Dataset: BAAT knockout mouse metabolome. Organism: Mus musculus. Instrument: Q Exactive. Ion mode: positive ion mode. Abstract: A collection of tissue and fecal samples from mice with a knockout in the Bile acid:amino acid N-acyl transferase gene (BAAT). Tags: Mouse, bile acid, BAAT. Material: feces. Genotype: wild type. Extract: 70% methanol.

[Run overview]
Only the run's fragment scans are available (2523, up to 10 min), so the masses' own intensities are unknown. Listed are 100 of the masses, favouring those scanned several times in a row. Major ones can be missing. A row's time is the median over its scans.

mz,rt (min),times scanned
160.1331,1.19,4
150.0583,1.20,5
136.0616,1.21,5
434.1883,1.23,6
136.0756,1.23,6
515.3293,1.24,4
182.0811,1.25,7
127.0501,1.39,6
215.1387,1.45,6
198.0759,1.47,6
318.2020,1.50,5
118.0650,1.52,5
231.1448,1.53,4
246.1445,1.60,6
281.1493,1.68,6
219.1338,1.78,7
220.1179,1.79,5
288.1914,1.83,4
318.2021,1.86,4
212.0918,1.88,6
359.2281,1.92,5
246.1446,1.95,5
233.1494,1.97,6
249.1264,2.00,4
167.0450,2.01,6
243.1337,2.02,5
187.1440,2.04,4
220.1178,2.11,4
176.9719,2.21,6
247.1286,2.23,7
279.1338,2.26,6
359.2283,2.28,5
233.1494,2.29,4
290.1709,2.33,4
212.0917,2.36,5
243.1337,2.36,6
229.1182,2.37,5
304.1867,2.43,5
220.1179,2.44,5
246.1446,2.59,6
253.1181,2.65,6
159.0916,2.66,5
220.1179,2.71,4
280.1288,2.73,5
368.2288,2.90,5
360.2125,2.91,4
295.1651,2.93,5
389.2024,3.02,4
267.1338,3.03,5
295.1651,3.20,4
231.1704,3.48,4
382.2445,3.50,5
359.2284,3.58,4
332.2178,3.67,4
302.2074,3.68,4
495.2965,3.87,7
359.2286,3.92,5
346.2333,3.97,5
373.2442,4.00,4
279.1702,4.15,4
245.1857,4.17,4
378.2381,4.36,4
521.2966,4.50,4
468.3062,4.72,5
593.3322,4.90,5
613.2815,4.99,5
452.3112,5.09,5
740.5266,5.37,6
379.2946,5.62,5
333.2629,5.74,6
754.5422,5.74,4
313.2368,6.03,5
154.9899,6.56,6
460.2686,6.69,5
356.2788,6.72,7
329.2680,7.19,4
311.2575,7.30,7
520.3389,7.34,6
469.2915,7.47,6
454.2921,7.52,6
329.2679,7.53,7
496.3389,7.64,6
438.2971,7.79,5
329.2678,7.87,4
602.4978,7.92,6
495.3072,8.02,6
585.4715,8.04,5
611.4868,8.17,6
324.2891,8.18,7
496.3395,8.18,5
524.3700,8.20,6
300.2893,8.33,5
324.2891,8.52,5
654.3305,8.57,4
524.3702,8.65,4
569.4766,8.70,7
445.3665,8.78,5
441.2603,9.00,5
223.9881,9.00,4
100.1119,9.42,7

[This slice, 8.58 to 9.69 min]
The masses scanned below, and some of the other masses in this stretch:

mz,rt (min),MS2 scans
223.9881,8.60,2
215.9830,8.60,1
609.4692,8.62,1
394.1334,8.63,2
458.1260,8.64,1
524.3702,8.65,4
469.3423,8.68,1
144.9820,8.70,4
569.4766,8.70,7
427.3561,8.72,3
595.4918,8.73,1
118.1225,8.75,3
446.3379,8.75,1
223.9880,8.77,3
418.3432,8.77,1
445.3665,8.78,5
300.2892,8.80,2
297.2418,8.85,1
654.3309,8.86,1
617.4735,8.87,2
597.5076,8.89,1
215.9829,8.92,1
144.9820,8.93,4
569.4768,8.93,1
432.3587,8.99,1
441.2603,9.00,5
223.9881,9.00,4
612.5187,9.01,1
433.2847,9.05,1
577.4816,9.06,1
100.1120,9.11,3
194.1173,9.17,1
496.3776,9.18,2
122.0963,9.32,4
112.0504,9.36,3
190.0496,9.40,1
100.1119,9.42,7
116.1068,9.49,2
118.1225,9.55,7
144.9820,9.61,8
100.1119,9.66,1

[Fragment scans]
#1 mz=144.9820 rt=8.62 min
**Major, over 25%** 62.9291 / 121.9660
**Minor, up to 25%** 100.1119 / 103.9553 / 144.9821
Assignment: Likely inorganic or metal-containing ion. (p = 0.80)

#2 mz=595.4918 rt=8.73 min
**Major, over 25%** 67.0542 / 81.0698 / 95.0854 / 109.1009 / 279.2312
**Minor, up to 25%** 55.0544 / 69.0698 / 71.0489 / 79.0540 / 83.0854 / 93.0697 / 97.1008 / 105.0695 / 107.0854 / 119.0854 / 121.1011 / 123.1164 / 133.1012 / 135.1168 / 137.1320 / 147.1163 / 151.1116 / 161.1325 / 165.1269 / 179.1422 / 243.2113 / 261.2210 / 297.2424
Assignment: Tentative composition C36H67O6+. (p = 0.61).
Assigned peaks: m/z 55.0544 C4H7+; m/z 67.0542 C5H7+; m/z 69.0698 C5H9+; m/z 71.0489 C4H7O+; m/z 79.0540 C6H7+; m/z 81.0698 C6H9+; m/z 83.0854 C6H11+; m/z 93.0697 C7H9+; m/z 95.0854 C7H11+; m/z 97.1008 C7H13+; m/z 105.0695 C8H9+; m/z 107.0854 C8H11+; m/z 109.1009 C8H13+; m/z 119.0854 C9H11+; m/z 121.1011 C9H13+; m/z 123.1164 C9H15+; m/z 133.1012 C10H13+; m/z 135.1168 C10H15+; m/z 137.1320 C10H17+; m/z 147.1163 C11H15+; m/z 151.1116 C10H15O+; m/z 161.1325 C12H17+; m/z 165.1269 C11H17O+; m/z 179.1422 C12H19O+; m/z 243.2113 C18H27+; m/z 261.2210 C18H29O+; m/z 279.2312 C18H31O2+; m/z 297.2424 C18H33O3+

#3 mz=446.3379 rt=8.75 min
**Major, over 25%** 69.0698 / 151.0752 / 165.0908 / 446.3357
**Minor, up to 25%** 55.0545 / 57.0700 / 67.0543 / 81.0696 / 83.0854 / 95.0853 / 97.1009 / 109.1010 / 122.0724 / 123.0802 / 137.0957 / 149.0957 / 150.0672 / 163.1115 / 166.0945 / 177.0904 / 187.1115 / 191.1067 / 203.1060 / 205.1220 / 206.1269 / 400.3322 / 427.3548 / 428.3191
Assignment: Ranked ion formulas (unconfirmed): C26H44N3O3+ 0.59; C24H49NO4P+ 0.18. The first would be C26H43N3O3 as [M+H]+. If C26H44N3O3+: peaks explained: 400.3322 C25H42N3O+, 205.1220 C13H17O2+, 203.1060 C13H15O2+, 191.1067 C12H15O2+, 187.1115 C13H15O+, 177.0904 C11H13O2+, 165.0908 C10H13O2+, 163.1115 C11H15O+, 151.0752 C9H11O2+, 149.0957 C10H13O+, 137.0957 C9H13O+, 123.0802 C8H11O+, 109.1010 C8H13+, 97.1009 C7H13+, 95.0853 C7H11+, 83.0854 C6H11+, 81.0696 C6H9+, 69.0698 C5H9+, 67.0543 C5H7+, 57.0700 C4H9+, 55.0545 C4H7+. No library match.

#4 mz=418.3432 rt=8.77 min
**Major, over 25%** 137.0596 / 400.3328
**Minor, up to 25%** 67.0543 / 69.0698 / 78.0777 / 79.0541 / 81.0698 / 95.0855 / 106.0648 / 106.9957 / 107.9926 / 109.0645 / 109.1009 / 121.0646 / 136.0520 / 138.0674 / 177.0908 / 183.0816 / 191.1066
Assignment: Mass differences fit H2O to 400.3328. Ranked ion formulas (unconfirmed): C25H44N3O2+ 0.65. The first would be C25H43N3O2 as [M+H]+. If C25H44N3O2+: fragments: 400.3328 C25H42N3O+, 177.0908 C11H13O2+, 137.0596 C8H9O2+, 109.1009 C8H13+, 95.0855 C7H11+, 81.0698 C6H9+, 69.0698 C5H9+, 67.0543 C5H7+. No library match.

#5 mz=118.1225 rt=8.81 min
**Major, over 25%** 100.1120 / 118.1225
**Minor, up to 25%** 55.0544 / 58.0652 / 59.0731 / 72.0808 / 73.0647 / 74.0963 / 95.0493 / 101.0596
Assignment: [M+H]+ of C6H15NO, probably N,N-Diethylethanolamine, CCN(CC)CCO. (p = 0.88).
Structure candidates for C6H15NO [M+H]+, most likely first: N,N-Diethylethanolamine, CCN(CC)CCO (0.88); not listed (0.12)
Assigned peaks: m/z 55.0544 C4H7+; m/z 58.0652 C3H8N+; m/z 72.0808 C4H10N+; m/z 74.0963 C4H12N+; m/z 100.1120 C6H14N+; m/z 118.1225 C6H16NO+ (precursor)

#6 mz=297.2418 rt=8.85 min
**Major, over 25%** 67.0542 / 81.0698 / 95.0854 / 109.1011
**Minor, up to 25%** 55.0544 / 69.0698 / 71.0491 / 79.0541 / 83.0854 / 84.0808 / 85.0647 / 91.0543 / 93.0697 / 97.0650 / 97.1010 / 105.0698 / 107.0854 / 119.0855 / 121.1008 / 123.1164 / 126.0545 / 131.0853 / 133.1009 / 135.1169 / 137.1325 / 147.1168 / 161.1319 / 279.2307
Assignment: Mass differences fit H2O to 279.2307. Low-mass fragments fit 137.1325 C10H17+, 135.1169 C10H15+, 123.1164 C9H15+, 121.1008 C9H13+, 109.1011 C8H13+, 107.0854 C8H11+, 97.1010 C7H13+, 97.0650 C6H9O+, 95.0854 C7H11+, 93.0697 C7H9+, 91.0543 C7H7+, 85.0647 C5H9O+, 84.0808 C5H10N+, 83.0854 C6H11+, 81.0698 C6H9+, 79.0541 C6H7+, 71.0491 C4H7O+, 69.0698 C5H9+, 67.0542 C5H7+, 55.0544 C4H7+. Possible markers: 84.0808 (lysine or pipecolate immonium). No confident formula. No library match.

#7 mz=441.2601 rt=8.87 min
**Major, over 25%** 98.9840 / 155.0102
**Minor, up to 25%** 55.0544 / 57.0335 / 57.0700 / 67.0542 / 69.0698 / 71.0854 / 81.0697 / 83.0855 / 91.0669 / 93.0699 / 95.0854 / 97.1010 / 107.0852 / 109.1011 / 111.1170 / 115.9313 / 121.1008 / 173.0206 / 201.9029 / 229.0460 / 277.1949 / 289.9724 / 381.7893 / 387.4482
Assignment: Tentatively the lipid LPG O-14:1 (C20H41O8P, [M+H]+). (p = 0.63).
Assigned peaks: m/z 55.0544 C4H7+; m/z 57.0335 C3H5O+; m/z 57.0700 C4H9+; m/z 67.0542 C5H7+; m/z 69.0698 C5H9+; m/z 71.0854 C5H11+; m/z 81.0697 C6H9+; m/z 83.0855 C6H11+; m/z 93.0699 C7H9+; m/z 95.0854 C7H11+; m/z 97.1010 C7H13+; m/z 98.9840 H4O4P+; m/z 107.0852 C8H11+; m/z 109.1011 C8H13+; m/z 111.1170 C8H15+; m/z 121.1008 C9H13+; m/z 155.0102 C3H8O5P+; m/z 173.0206 C3H10O6P+; m/z 229.0460 C6H14O7P+

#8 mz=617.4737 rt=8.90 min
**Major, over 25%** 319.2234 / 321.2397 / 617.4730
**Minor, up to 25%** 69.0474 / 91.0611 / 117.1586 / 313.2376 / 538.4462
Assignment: Tentative composition C36H66NaO6+.
Assigned peaks: m/z 313.2376 C18H33O4+; m/z 319.2234 C18H32NaO3+; m/z 321.2397 C18H34NaO3+; m/z 617.4730 C36H66NaO6+ (precursor)

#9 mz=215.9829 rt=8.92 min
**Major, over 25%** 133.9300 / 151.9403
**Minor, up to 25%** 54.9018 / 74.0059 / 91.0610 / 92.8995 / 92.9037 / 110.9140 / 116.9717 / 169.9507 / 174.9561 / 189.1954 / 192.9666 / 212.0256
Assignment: Likely inorganic or metal-containing ion. (p = 0.80)

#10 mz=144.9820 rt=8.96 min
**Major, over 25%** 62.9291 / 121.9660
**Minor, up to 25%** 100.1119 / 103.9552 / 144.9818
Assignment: Likely inorganic or metal-containing ion. (p = 0.80)

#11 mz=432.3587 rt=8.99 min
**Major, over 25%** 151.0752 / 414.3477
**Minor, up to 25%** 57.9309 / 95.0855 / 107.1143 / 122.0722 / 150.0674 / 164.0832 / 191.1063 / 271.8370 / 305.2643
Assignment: Mass differences fit H2O to 414.3477. Low-mass fragments fit 95.0855 C7H11+. Ranked ion formulas (unconfirmed): C26H46N3O2+ 0.19; C24H51NO3P+ 0.19. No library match.

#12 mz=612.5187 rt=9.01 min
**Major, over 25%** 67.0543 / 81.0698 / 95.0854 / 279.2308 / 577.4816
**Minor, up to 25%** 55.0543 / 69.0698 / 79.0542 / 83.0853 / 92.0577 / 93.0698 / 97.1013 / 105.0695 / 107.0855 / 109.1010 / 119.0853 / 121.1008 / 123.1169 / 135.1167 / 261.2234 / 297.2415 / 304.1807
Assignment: Tentative composition C36H70NO6+.
Assigned peaks: m/z 55.0543 C4H7+; m/z 67.0543 C5H7+; m/z 69.0698 C5H9+; m/z 79.0542 C6H7+; m/z 81.0698 C6H9+; m/z 83.0853 C6H11+; m/z 93.0698 C7H9+; m/z 95.0854 C7H11+; m/z 97.1013 C7H13+; m/z 105.0695 C8H9+; m/z 107.0855 C8H11+; m/z 109.1010 C8H13+; m/z 119.0853 C9H11+; m/z 121.1008 C9H13+; m/z 123.1169 C9H15+; m/z 135.1167 C10H15+; m/z 279.2308 C18H31O2+; m/z 297.2415 C18H33O3+; m/z 577.4816 C36H65O5+

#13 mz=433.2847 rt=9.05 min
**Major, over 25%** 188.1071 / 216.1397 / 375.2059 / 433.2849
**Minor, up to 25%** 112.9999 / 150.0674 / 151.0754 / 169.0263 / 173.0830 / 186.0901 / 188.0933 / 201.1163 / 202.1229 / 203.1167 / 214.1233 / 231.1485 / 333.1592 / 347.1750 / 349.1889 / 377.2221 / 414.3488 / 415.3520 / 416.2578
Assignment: [M+H]+ of C28H36N2O2, probably CCOc1ccc2c(c1)C(C)=CC(C)(C)N2c1cc(OCC)cc2c1NC(C)(C)C=C2C. (p = 0.75).
Structure candidates for C28H36N2O2 [M+H]+, most likely first: CCOc1ccc2c(c1)C(C)=CC(C)(C)N2c1cc(OCC)cc2c1NC(C)(C)C=C2C (0.75); not listed (0.25)
Assigned peaks: m/z 150.0674 C9H10O2+•; m/z 151.0754 C9H11O2+; m/z 188.0933 C11H12N2O+•; m/z 188.1071 C12H14NO+; m/z 202.1229 C13H16NO+; m/z 203.1167 C12H15N2O+; m/z 214.1233 C14H16NO+; m/z 231.1485 C14H19N2O+; m/z 333.1592 C21H21N2O2+; m/z 347.1750 C22H23N2O2+; m/z 375.2059 C24H27N2O2+; m/z 377.2221 C24H29N2O2+; m/z 416.2578 C28H34NO2+; m/z 433.2849 C28H37N2O2+ (precursor)

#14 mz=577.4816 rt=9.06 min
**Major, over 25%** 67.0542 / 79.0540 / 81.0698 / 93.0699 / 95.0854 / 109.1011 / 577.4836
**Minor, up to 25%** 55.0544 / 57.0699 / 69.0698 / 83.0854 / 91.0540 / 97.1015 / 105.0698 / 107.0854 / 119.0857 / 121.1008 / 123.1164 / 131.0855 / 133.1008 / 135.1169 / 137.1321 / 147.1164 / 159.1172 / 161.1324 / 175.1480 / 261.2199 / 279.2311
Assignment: Composition C36H65O5+; not identified further. This scan alone may not settle the call. (p = 0.90).
Assigned peaks: m/z 55.0544 C4H7+; m/z 57.0699 C4H9+; m/z 67.0542 C5H7+; m/z 69.0698 C5H9+; m/z 79.0540 C6H7+; m/z 81.0698 C6H9+; m/z 83.0854 C6H11+; m/z 91.0540 C7H7+; m/z 93.0699 C7H9+; m/z 95.0854 C7H11+; m/z 97.1015 C7H13+; m/z 105.0698 C8H9+; m/z 107.0854 C8H11+; m/z 109.1011 C8H13+; m/z 119.0857 C9H11+; m/z 121.1008 C9H13+; m/z 123.1164 C9H15+; m/z 131.0855 C10H11+; m/z 133.1008 C10H13+; m/z 135.1169 C10H15+; m/z 137.1321 C10H17+; m/z 147.1164 C11H15+; m/z 159.1172 C12H15+; m/z 161.1324 C12H17+; m/z 175.1480 C13H19+; m/z 279.2311 C18H31O2+; m/z 577.4836 C36H65O5+ (precursor)

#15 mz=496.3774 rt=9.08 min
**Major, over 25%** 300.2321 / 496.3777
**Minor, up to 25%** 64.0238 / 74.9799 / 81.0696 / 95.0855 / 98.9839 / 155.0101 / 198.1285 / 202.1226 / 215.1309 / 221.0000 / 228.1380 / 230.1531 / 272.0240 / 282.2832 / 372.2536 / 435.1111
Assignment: Tentative composition C32H50NO3+. This scan alone may not settle the call. (p = 0.81).
Assigned peaks: m/z 81.0696 C6H9+; m/z 95.0855 C7H11+; m/z 202.1226 C13H16NO+; m/z 228.1380 C15H18NO+; m/z 230.1531 C15H20NO+; m/z 300.2321 C20H30NO+; m/z 372.2536 C23H34NO3+; m/z 496.3777 C32H50NO3+ (precursor)

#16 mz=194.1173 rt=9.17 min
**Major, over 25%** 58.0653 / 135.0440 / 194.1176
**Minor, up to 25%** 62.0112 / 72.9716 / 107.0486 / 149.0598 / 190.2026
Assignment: Tentatively (4-carboxyphenyl)methyl-trimethylazanium, C[N+](C)(C)Cc1ccc(C(=O)O)cc1 (C11H16NO2, [M]+). (p = 0.56).
Structure candidates for C11H16NO2 [M]+, most likely first: (4-carboxyphenyl)methyl-trimethylazanium, C[N+](C)(C)Cc1ccc(C(=O)O)cc1 (0.56); (3-carboxyphenyl)methyl-trimethylazanium, C[N+](C)(C)Cc1cccc(C(=O)O)c1 (0.06); not listed (0.38)
Assigned peaks: m/z 58.0653 C3H8N+; m/z 107.0486 C7H7O+; m/z 135.0440 C8H7O2+; m/z 149.0598 C9H9O2+; m/z 194.1176 C11H16NO2+ (precursor)

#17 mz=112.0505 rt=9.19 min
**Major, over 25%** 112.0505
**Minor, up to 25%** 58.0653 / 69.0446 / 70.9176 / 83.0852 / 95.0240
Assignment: [M+H]+ of C4H5N3O, probably Cytosine, N=c1ccnc(O)[nH]1. (p = 0.77).
Structure candidates for C4H5N3O [M+H]+, most likely first: Cytosine, N=c1ccnc(O)[nH]1 (0.77); not listed (0.23)
Assigned peaks: m/z 69.0446 C3H5N2+; m/z 95.0240 C4H3N2O+; m/z 112.0505 C4H6N3O+ (precursor)

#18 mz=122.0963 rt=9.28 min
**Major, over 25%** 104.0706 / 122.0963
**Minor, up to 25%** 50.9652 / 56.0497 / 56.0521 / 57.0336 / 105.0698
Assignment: Composition C8H12N+; not identified further.

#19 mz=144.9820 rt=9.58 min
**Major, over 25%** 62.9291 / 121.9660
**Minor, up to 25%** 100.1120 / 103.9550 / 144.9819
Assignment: Likely inorganic or metal-containing ion. (p = 0.80)

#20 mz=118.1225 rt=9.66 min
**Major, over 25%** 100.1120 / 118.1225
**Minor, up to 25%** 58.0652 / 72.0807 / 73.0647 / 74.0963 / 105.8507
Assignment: [M+H]+ of C6H15NO, probably N,N-Diethylethanolamine, CCN(CC)CCO. (p = 0.89).
Structure candidates for C6H15NO [M+H]+, most likely first: N,N-Diethylethanolamine, CCN(CC)CCO (0.89); not listed (0.11)
Assigned peaks: m/z 58.0652 C3H8N+; m/z 72.0807 C4H10N+; m/z 73.0647 C4H9O+; m/z 74.0963 C4H12N+; m/z 100.1120 C6H14N+; m/z 118.1225 C6H16NO+ (precursor)

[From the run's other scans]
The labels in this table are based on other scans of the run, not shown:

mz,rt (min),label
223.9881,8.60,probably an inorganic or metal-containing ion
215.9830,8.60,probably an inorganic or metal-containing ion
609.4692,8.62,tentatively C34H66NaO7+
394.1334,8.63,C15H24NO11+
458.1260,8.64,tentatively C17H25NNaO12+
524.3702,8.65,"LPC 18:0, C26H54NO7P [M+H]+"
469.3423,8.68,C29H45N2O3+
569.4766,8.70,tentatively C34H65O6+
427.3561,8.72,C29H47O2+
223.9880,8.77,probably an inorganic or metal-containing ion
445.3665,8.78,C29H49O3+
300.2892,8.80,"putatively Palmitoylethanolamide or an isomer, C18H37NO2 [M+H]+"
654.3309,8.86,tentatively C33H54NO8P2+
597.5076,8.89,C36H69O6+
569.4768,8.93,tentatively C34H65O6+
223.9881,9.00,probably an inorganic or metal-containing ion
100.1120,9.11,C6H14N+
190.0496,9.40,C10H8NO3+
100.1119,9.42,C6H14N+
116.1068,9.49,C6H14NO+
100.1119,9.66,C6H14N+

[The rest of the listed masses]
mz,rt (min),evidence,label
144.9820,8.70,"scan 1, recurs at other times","probably an inorganic or metal-containing ion (perhaps background, or a peak's tail)"
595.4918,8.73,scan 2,tentatively C36H67O6+
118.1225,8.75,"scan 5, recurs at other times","likely N,N-Diethylethanolamine, C6H15NO [M+H]+, usually a lab contaminant (perhaps background, or a peak's tail)"
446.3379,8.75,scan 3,no label
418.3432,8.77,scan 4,no label
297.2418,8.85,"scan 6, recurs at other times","no label (perhaps background, or a peak's tail)"
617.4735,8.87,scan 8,tentatively C36H66NaO6+
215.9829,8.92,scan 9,probably an inorganic or metal-containing ion
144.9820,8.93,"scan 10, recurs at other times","probably an inorganic or metal-containing ion (perhaps background, or a peak's tail)"
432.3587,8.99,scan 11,no label
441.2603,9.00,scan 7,"tentatively LPG O-14:1, C20H41O8P [M+H]+"
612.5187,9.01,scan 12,tentatively C36H70NO6+
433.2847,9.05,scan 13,"likely CCOc1ccc2c(c1)C(C)=CC(C)(C)N2c1cc(OCC)cc2c1NC(C)(C)C=C2C, C28H36N2O2 [M+H]+, usually a lab contaminant"
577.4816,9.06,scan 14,probably C36H65O5+
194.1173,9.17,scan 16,"tentatively (4-carboxyphenyl)methyl-trimethylazanium, C11H16NO2 [M]+, usually a lab contaminant"
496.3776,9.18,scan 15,tentatively C32H50NO3+
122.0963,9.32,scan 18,probably C8H12N+
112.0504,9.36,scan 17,"likely Cytosine, C4H5N3O [M+H]+"
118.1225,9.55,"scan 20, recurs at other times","likely N,N-Diethylethanolamine, C6H15NO [M+H]+, usually a lab contaminant (perhaps background, or a peak's tail)"
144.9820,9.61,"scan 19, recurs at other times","probably an inorganic or metal-containing ion (perhaps background, or a peak's tail)"